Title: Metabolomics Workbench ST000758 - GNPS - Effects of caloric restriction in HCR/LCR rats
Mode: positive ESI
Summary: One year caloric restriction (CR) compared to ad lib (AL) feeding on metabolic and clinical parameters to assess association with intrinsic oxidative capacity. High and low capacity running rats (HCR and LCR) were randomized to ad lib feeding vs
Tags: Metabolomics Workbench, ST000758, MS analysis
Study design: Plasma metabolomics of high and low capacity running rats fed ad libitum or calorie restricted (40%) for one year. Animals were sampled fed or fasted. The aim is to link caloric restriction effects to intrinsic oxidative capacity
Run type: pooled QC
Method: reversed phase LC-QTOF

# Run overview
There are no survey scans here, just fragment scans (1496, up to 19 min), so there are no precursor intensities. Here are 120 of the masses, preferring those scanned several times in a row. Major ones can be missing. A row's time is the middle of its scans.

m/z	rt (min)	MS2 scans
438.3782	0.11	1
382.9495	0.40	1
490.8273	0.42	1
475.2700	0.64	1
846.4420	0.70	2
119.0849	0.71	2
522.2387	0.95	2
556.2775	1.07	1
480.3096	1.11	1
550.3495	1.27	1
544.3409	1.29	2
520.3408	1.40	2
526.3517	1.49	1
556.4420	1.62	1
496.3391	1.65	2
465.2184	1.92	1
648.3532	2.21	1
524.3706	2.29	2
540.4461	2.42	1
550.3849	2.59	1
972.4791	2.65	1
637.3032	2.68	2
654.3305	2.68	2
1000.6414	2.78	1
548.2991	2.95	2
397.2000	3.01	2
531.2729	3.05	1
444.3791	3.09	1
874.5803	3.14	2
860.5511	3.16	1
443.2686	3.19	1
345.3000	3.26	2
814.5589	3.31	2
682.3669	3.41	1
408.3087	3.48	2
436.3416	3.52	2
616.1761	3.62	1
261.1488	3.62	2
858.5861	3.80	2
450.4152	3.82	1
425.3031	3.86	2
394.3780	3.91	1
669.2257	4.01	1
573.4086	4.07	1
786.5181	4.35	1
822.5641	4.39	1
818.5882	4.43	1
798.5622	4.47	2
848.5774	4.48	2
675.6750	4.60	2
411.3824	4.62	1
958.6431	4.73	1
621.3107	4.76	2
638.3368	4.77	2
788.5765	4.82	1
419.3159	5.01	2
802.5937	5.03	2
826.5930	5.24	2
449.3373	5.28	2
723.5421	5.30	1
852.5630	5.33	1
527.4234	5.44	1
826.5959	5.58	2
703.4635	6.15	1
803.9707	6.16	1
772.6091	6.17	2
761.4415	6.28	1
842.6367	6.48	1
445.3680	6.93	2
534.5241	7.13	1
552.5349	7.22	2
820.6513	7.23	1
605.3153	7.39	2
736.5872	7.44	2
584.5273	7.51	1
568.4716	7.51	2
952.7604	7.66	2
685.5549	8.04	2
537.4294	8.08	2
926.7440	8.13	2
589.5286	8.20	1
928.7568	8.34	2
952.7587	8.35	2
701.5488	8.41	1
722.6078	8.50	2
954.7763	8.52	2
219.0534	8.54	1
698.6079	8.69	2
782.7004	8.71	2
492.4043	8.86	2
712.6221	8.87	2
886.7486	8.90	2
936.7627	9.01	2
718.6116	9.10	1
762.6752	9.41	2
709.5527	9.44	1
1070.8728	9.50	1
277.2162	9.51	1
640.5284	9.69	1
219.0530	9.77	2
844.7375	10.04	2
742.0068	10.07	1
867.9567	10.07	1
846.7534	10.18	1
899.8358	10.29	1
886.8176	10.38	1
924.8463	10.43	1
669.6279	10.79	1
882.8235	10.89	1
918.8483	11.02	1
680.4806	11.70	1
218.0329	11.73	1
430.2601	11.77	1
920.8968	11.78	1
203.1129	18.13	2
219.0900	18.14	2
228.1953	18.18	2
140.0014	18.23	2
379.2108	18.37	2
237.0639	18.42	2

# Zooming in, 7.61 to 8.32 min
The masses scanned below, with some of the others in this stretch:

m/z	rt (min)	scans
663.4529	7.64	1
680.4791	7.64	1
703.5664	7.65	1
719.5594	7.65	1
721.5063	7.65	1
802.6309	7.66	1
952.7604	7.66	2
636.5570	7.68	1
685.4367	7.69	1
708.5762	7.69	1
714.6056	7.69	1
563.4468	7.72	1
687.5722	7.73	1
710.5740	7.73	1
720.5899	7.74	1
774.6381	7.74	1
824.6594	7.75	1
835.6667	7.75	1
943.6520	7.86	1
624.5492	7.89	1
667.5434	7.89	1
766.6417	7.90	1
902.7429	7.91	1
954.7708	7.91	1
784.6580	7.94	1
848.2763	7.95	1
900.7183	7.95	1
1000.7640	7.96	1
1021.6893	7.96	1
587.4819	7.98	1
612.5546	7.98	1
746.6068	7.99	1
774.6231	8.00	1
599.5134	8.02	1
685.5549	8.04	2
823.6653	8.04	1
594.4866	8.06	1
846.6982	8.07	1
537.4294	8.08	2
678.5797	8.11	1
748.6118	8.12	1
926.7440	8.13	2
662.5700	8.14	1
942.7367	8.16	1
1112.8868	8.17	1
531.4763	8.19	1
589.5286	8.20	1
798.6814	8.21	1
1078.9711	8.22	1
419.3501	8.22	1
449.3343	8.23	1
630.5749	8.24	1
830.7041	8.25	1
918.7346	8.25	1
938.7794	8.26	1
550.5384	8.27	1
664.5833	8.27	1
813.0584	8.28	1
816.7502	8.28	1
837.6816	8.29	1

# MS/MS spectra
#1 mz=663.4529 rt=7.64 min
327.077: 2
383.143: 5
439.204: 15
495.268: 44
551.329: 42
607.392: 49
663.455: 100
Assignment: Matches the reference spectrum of Tris(2,4-di-tert-butylphenyl)phosphate. Formula C42H63O4P, ion [M+H]+, structure CC(C)(C)c1ccc(OP(=O)(Oc2ccc(C(C)(C)C)cc2C(C)(C)C)Oc2ccc(C(C)(C)C)cc2C(C)(C)C)c(C(C)(C)C)c1. No standard was run, so an isomer is possible. Class: Organic acids and derivatives > Organic phosphoric acids and derivatives.
Peak assignments:
- 383.143 = C22H24O4P+
- 439.204 = C26H32O4P+
- 495.268 = C30H40O4P+
- 551.329 = C34H48O4P+
- 607.392 = C38H56O4P+ (C4H8 lost)
- 663.455 = C42H64O4P+ (precursor)

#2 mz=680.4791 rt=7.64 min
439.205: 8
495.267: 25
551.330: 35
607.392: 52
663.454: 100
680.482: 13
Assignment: Appears at about the same time as scan 1, and together they fit one molecule, C42H63O4P, as [M+H]+ there and [M+NH4]+ here. [M+NH4]+ of C42H63O4P; probably Tris(2,4-di-tert-butylphenyl)phosphate, CC(C)(C)c1ccc(OP(=O)(Oc2ccc(C(C)(C)C)cc2C(C)(C)C)Oc2ccc(C(C)(C)C)cc2C(C)(C)C)c(C(C)(C)C)c1 or a near isomer. (p = 0.78). Likely class: Organic phosphoric acids and derivatives.
Ranked candidates for C42H63O4P [M+NH4]+:
- Tris(2,4-di-tert-butylphenyl)phosphate, CC(C)(C)c1ccc(OP(=O)(Oc2ccc(C(C)(C)C)cc2C(C)(C)C)Oc2ccc(C(C)(C)C)cc2C(C)(C)C)c(C(C)(C)C)c1 (0.36)
- tris(3,5-ditert-butylphenyl) phosphate, CC(C)(C)c1cc(OP(=O)(Oc2cc(C(C)(C)C)cc(C(C)(C)C)c2)Oc2cc(C(C)(C)C)cc(C(C)(C)C)c2)cc(C(C)(C)C)c1 (0.04)
- other (0.60)
Peak assignments:
- 439.205 = C26H32O4P+
- 495.267 = C30H40O4P+
- 551.330 = C34H48O4P+
- 607.392 = C38H56O4P+ (C4H11N lost)
- 663.454 = C42H64O4P+ (NH3 lost)
- 680.482 = C42H67NO4P+ (precursor)

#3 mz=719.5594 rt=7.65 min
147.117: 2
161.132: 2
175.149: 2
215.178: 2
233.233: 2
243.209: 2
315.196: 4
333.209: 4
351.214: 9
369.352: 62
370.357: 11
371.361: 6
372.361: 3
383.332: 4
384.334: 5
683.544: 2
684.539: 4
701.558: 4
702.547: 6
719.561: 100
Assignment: A weak lead: CE 20:5;O3, C47H74O5, [M+H]+. (p = 0.53).
Peak assignments:
- 315.196 = C20H27O3+
- 333.209 = C20H29O4+
- 351.214 = C27H27+
- 369.352 = C27H45+
- 383.332 = C27H43O+
- 719.561 = C47H75O5+ (precursor)

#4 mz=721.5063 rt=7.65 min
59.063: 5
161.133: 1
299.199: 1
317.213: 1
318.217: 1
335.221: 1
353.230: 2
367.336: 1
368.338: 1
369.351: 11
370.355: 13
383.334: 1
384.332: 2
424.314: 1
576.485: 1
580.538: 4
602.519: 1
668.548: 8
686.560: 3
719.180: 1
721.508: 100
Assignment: Best ion formula, uncertain: C44H70N2O4P+. This ion alone may not settle the call.

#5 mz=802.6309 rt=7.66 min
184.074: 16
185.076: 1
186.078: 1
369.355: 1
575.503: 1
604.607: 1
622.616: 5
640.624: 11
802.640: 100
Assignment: Lipid: PC 37:1 (C45H88NO8P, [M+H]+).
Peak assignments:
- 184.074 = C5H15NO4P+
- 575.503 = C37H67O4+
- 604.607 = C40H78NO2+
- 622.616 = C40H80NO3+
- 640.624 = C40H82NO4+
- 802.640 = C45H89NO8P+ (precursor)

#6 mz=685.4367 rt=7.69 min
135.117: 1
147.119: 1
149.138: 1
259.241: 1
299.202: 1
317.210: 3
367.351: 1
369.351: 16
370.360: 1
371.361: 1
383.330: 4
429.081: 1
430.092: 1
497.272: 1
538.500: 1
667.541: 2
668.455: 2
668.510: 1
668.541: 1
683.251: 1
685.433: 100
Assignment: Appears at about the same time as scan 1, and together they fit one molecule, C42H63O4P, as [M+H]+ there and [M+Na]+ here. That would make the ion C42H63NaO4P+.
Peak assignments:
- 135.117 = C10H15+
- 685.433 = C42H63NaO4P+ (precursor)

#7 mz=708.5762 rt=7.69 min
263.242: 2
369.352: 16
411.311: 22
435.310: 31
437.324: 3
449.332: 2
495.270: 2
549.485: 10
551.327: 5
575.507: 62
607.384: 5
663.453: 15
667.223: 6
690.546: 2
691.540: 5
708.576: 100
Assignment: Likely formula C42H74O7 ([M+NH4]+, ion C42H78NO7+). (p = 0.94). Likely class: Glycerolipids.
Peak assignments:
- 369.352 = C27H45+
- 411.311 = C24H43O5+
- 435.310 = C26H43O5+
- 575.507 = C37H67O4+
- 708.576 = C42H78NO7+ (precursor)

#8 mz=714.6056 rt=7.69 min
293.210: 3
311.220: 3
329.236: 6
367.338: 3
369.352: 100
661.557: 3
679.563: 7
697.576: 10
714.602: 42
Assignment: A weak lead: CE 18:2;O3, C45H76O5, [M+NH4]+. (p = 0.54).
Peak assignments:
- 369.352 = C27H45+
- 697.576 = C45H77O5+ (NH3 lost)
- 714.602 = C45H80NO5+ (precursor)

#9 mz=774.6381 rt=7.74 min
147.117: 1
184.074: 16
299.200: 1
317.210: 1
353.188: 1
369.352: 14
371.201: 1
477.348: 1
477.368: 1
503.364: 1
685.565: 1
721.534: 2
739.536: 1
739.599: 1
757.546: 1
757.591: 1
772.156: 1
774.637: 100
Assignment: ether phosphatidylcholine; PC O-36:1; C44H88NO7P; [M+H]+. Only the total of carbons and double bonds is known.
Peak assignments:
- 184.074 = C5H15NO4P+
- 317.210 = C20H29O3+
- 353.188 = C19H30O4P+
- 369.352 = C27H45+
- 774.637 = C44H89NO7P+ (precursor)

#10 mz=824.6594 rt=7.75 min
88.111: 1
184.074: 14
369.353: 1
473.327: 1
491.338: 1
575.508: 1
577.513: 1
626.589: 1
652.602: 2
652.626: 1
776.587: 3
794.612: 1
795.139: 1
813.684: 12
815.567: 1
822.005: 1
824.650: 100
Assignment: Likely formula C48H90NO7P ([M+H]+, ion C48H91NO7P+).

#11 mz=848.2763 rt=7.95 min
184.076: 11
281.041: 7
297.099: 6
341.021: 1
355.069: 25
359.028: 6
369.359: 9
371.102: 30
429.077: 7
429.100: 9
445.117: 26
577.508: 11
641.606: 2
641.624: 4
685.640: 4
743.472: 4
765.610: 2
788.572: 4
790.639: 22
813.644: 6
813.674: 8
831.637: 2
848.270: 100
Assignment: Likely siloxane background ion. A better scan would help confirm this. (p = 0.90)

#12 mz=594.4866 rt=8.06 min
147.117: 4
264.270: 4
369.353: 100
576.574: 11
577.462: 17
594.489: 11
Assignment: Likely formula C39H60O3 ([M+NH4]+, ion C39H64NO3+). (p = 0.98). Likely class: Steroids and steroid derivatives.
Ranked candidates for C39H60O3 [M+NH4]+:
- CC(C)CCCC(C)C1CCC2C3CC=C4CC(OC(=O)CCCCCOc5ccccc5)CCC4(C)C3CCC12C (0.21)
- CCCCCOc1ccc(C(=O)OC2CCC3(C)C(=CCC4C3CCC3(C)C(C(C)CCCC(C)C)CCC43)C2)cc1 (0.19)
- CCCCCCCCC1CCC2C3CC=C4CC(OC(=O)Oc5ccc(CCCCC)cc5)CCC4(C)C3CCC12C (0.14)
- other (0.46)
Peak assignments:
- 264.270 = C18H34N+
- 369.353 = C27H45+
- 577.462 = C39H61O3+ (NH3 lost)
- 594.489 = C39H64NO3+ (precursor)

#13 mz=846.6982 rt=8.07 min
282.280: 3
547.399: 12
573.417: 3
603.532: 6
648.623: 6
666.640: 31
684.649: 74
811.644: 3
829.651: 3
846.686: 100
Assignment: Likely formula C48H95NO10 ([M+H]+, ion C48H96NO10+). (p = 0.95). Likely class: Sphingolipids.
Peak assignments:
- 666.640 = C42H84NO4+
- 684.649 = C42H86NO5+

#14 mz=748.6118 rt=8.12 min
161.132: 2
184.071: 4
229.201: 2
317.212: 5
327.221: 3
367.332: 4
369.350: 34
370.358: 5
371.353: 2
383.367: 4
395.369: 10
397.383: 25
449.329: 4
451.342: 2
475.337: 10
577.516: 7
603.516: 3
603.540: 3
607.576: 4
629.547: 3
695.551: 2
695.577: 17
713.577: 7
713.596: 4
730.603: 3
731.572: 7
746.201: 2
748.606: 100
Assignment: Best ion formula, uncertain: C49H80NO4+. The selected precursor is its M+2 isotope peak. (p = 0.59)

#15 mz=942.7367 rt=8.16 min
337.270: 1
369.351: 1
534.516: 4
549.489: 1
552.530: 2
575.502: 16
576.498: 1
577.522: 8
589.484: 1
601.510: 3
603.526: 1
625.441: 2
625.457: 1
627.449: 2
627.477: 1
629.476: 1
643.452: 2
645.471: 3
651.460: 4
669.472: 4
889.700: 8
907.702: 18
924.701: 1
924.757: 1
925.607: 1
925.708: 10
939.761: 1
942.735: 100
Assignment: Best ion formula, uncertain: C55H101NNaO9+. This ion alone may not settle the call. (p = 0.69).
Peak assignments:
- 337.270 = C19H38NaO3+
- 552.530 = C39H68O+•
- 577.522 = C37H69O4+
- 601.510 = C38H67NO4+•
- 669.472 = C39H66NaO7+
- 925.708 = C55H98NaO9+ (NH3 lost)
- 942.735 = C55H101NNaO9+ (precursor)

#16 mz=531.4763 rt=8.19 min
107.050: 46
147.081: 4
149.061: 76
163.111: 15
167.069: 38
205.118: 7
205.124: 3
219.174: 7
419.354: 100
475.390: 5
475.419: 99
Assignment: [M+H]+ of C35H62O3; probably Irganox 1076, CCCCCCCCCCCCCCCCCCOC(=O)CCc1cc(C(C)(C)C)c(O)c(C(C)(C)C)c1 or a near isomer. (p = 0.77). Likely class: Fatty Acyls.
Peak assignments:
- 107.050 = C7H7O+
- 147.081 = C10H11O+
- 149.061 = C9H9O2+
- 219.174 = C15H23O+
- 419.354 = C27H47O3+
- 475.419 = C31H55O3+ (C4H8 lost)

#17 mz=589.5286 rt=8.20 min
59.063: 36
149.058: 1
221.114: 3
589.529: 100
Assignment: Ion formula C37H69N2O3+; adduct and structure open. This ion alone may not settle the call.

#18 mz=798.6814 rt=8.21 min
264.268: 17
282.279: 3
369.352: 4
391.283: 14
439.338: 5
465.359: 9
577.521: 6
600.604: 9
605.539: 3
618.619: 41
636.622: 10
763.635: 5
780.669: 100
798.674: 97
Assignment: Formula only (level 4): C47H91NO8, [M+H]+.
Peak assignments:
- 264.268 = C18H34N+
- 391.283 = C24H39O4+
- 577.521 = C37H69O4+
- 618.619 = C41H80NO2+
- 780.669 = C47H90NO7+ (H2O lost)
- 798.674 = C47H92NO8+ (precursor)

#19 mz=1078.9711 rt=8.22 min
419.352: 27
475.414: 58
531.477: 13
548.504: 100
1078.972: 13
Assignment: Appears at about the same time as scan 16, and together they fit one molecule, C35H62O3, as [M+H]+ there and [2M+NH4]+ here. So this ion is probably C70H128NO6+.

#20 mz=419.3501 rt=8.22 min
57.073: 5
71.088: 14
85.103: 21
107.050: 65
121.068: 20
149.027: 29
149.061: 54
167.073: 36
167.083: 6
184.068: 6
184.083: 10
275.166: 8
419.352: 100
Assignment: Ion formula C27H47O3+; adduct and structure open. A better scan would help confirm this. Much of the strong signal is not assigned to this ion.

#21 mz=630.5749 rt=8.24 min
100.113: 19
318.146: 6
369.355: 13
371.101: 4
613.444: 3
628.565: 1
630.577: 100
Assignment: Best ion formula, uncertain: C39H77NNaO3+. This ion alone may not settle the call.

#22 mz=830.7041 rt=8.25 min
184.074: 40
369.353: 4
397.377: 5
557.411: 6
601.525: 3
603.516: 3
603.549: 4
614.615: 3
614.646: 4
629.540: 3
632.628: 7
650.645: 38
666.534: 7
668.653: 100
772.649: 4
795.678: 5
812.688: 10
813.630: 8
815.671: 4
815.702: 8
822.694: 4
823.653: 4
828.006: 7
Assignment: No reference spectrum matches. Formula: undetermined. Neutral losses: C6H10O5 to 668.653, C6H12O6 to 650.645.

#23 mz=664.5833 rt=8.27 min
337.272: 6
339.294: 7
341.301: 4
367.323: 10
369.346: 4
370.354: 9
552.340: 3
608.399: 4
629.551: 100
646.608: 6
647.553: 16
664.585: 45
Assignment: Best ion formula, uncertain: C41H78NO5+.
Peak assignments:
- 367.323 = C23H43O3+
- 629.551 = C41H73O4+ (H2O + NH3 lost)
- 664.585 = C41H78NO5+ (precursor)

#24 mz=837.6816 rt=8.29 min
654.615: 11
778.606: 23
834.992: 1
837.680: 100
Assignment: Probably SM 42:1;O2, C47H95N2O6P, as [M+Na]+. (p = 0.84).
Peak assignments:
- 778.606 = C44H86NNaO6P+ (C3H9N lost)
- 837.680 = C47H95N2NaO6P+ (precursor)

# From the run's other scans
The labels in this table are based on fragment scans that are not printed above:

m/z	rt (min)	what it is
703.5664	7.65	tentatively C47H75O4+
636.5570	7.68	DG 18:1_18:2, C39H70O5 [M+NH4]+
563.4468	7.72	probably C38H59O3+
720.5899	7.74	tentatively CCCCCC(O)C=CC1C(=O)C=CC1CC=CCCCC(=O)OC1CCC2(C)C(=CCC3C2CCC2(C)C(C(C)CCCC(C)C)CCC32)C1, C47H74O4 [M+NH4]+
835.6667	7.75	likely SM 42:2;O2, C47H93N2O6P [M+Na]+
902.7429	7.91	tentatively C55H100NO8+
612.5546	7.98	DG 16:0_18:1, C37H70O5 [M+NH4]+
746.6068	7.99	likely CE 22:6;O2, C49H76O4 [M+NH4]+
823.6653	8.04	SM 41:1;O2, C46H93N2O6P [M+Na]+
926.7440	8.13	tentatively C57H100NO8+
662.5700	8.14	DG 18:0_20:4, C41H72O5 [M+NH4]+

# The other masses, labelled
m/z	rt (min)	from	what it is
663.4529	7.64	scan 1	putatively Tris(2,4-di-tert-butylphenyl)phosphate, C42H63O4P [M+H]+, usually a lab contaminant
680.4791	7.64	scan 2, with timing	probably [M+NH4]+ of the molecule that gives 663.4529 (putatively Tris(2,4-di-tert-butylphenyl)phosphate), usually a lab contaminant
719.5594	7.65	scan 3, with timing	tentatively CE 20:5;O3, C47H74O5 [M+H]+, though it may just be [M+Na]+ of the molecule that gives 714.6056 (tentatively CE 18:2;O3)
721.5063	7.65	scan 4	tentatively C44H70N2O4P+
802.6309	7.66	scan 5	PC 37:1, C45H88NO8P [M+H]+
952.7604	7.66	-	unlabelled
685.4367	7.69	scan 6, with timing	probably [M+Na]+ of the molecule that gives 663.4529 (putatively Tris(2,4-di-tert-butylphenyl)phosphate), usually a lab contaminant
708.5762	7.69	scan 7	probably C42H74O7 [M+NH4]+
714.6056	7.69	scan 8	tentatively CE 18:2;O3, C45H76O5 [M+NH4]+
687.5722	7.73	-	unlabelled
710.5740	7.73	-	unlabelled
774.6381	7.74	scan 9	PC O-36:1, C44H88NO7P [M+H]+
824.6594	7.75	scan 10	probably C48H90NO7P [M+H]+
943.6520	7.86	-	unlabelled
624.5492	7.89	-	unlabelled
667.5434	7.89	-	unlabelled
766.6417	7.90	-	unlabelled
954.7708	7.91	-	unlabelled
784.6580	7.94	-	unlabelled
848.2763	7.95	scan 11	probably a siloxane background ion
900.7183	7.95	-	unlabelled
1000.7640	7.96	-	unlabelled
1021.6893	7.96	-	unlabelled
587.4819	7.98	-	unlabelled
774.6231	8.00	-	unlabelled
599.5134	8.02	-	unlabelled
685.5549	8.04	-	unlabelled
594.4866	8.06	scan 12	probably C39H60O3 [M+NH4]+
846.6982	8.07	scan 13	probably C48H95NO10 [M+H]+
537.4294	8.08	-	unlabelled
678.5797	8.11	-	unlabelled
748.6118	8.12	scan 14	perhaps an isotope peak of C49H80NO4+
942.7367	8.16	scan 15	tentatively C55H101NNaO9+
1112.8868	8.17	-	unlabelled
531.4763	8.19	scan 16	likely Irganox 1076 or an isomer, C35H62O3 [M+H]+, usually a lab contaminant
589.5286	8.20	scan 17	probably C37H69N2O3+
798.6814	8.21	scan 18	probably C47H91NO8 [M+H]+
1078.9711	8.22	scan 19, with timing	probably [2M+NH4]+ of the molecule that gives 531.4763 (likely Irganox 1076 or an isomer), usually a lab contaminant
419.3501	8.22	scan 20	probably C27H47O3+ (the spectrum may be mixed)
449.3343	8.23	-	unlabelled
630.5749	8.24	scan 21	tentatively C39H77NNaO3+
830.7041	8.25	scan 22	unlabelled
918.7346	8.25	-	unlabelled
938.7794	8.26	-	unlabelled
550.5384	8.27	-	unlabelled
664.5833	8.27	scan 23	tentatively C41H78NO5+
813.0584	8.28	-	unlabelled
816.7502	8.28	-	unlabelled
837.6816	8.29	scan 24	likely SM 42:1;O2, C47H95N2O6P [M+Na]+

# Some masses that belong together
- At 7.64 min, 3 masses probably come from one molecule, putatively Tris(2,4-di-tert-butylphenyl)phosphate (C42H63O4P), usually a lab contaminant: 663.4529 [M+H]+, 685.4367 [M+Na]+ and 680.4791 [M+NH4]+.
- At 8.19 min, 2 masses probably come from one molecule, likely Irganox 1076 or an isomer (C35H62O3), usually a lab contaminant: 531.4763 [M+H]+ and 1078.9711 [2M+NH4]+.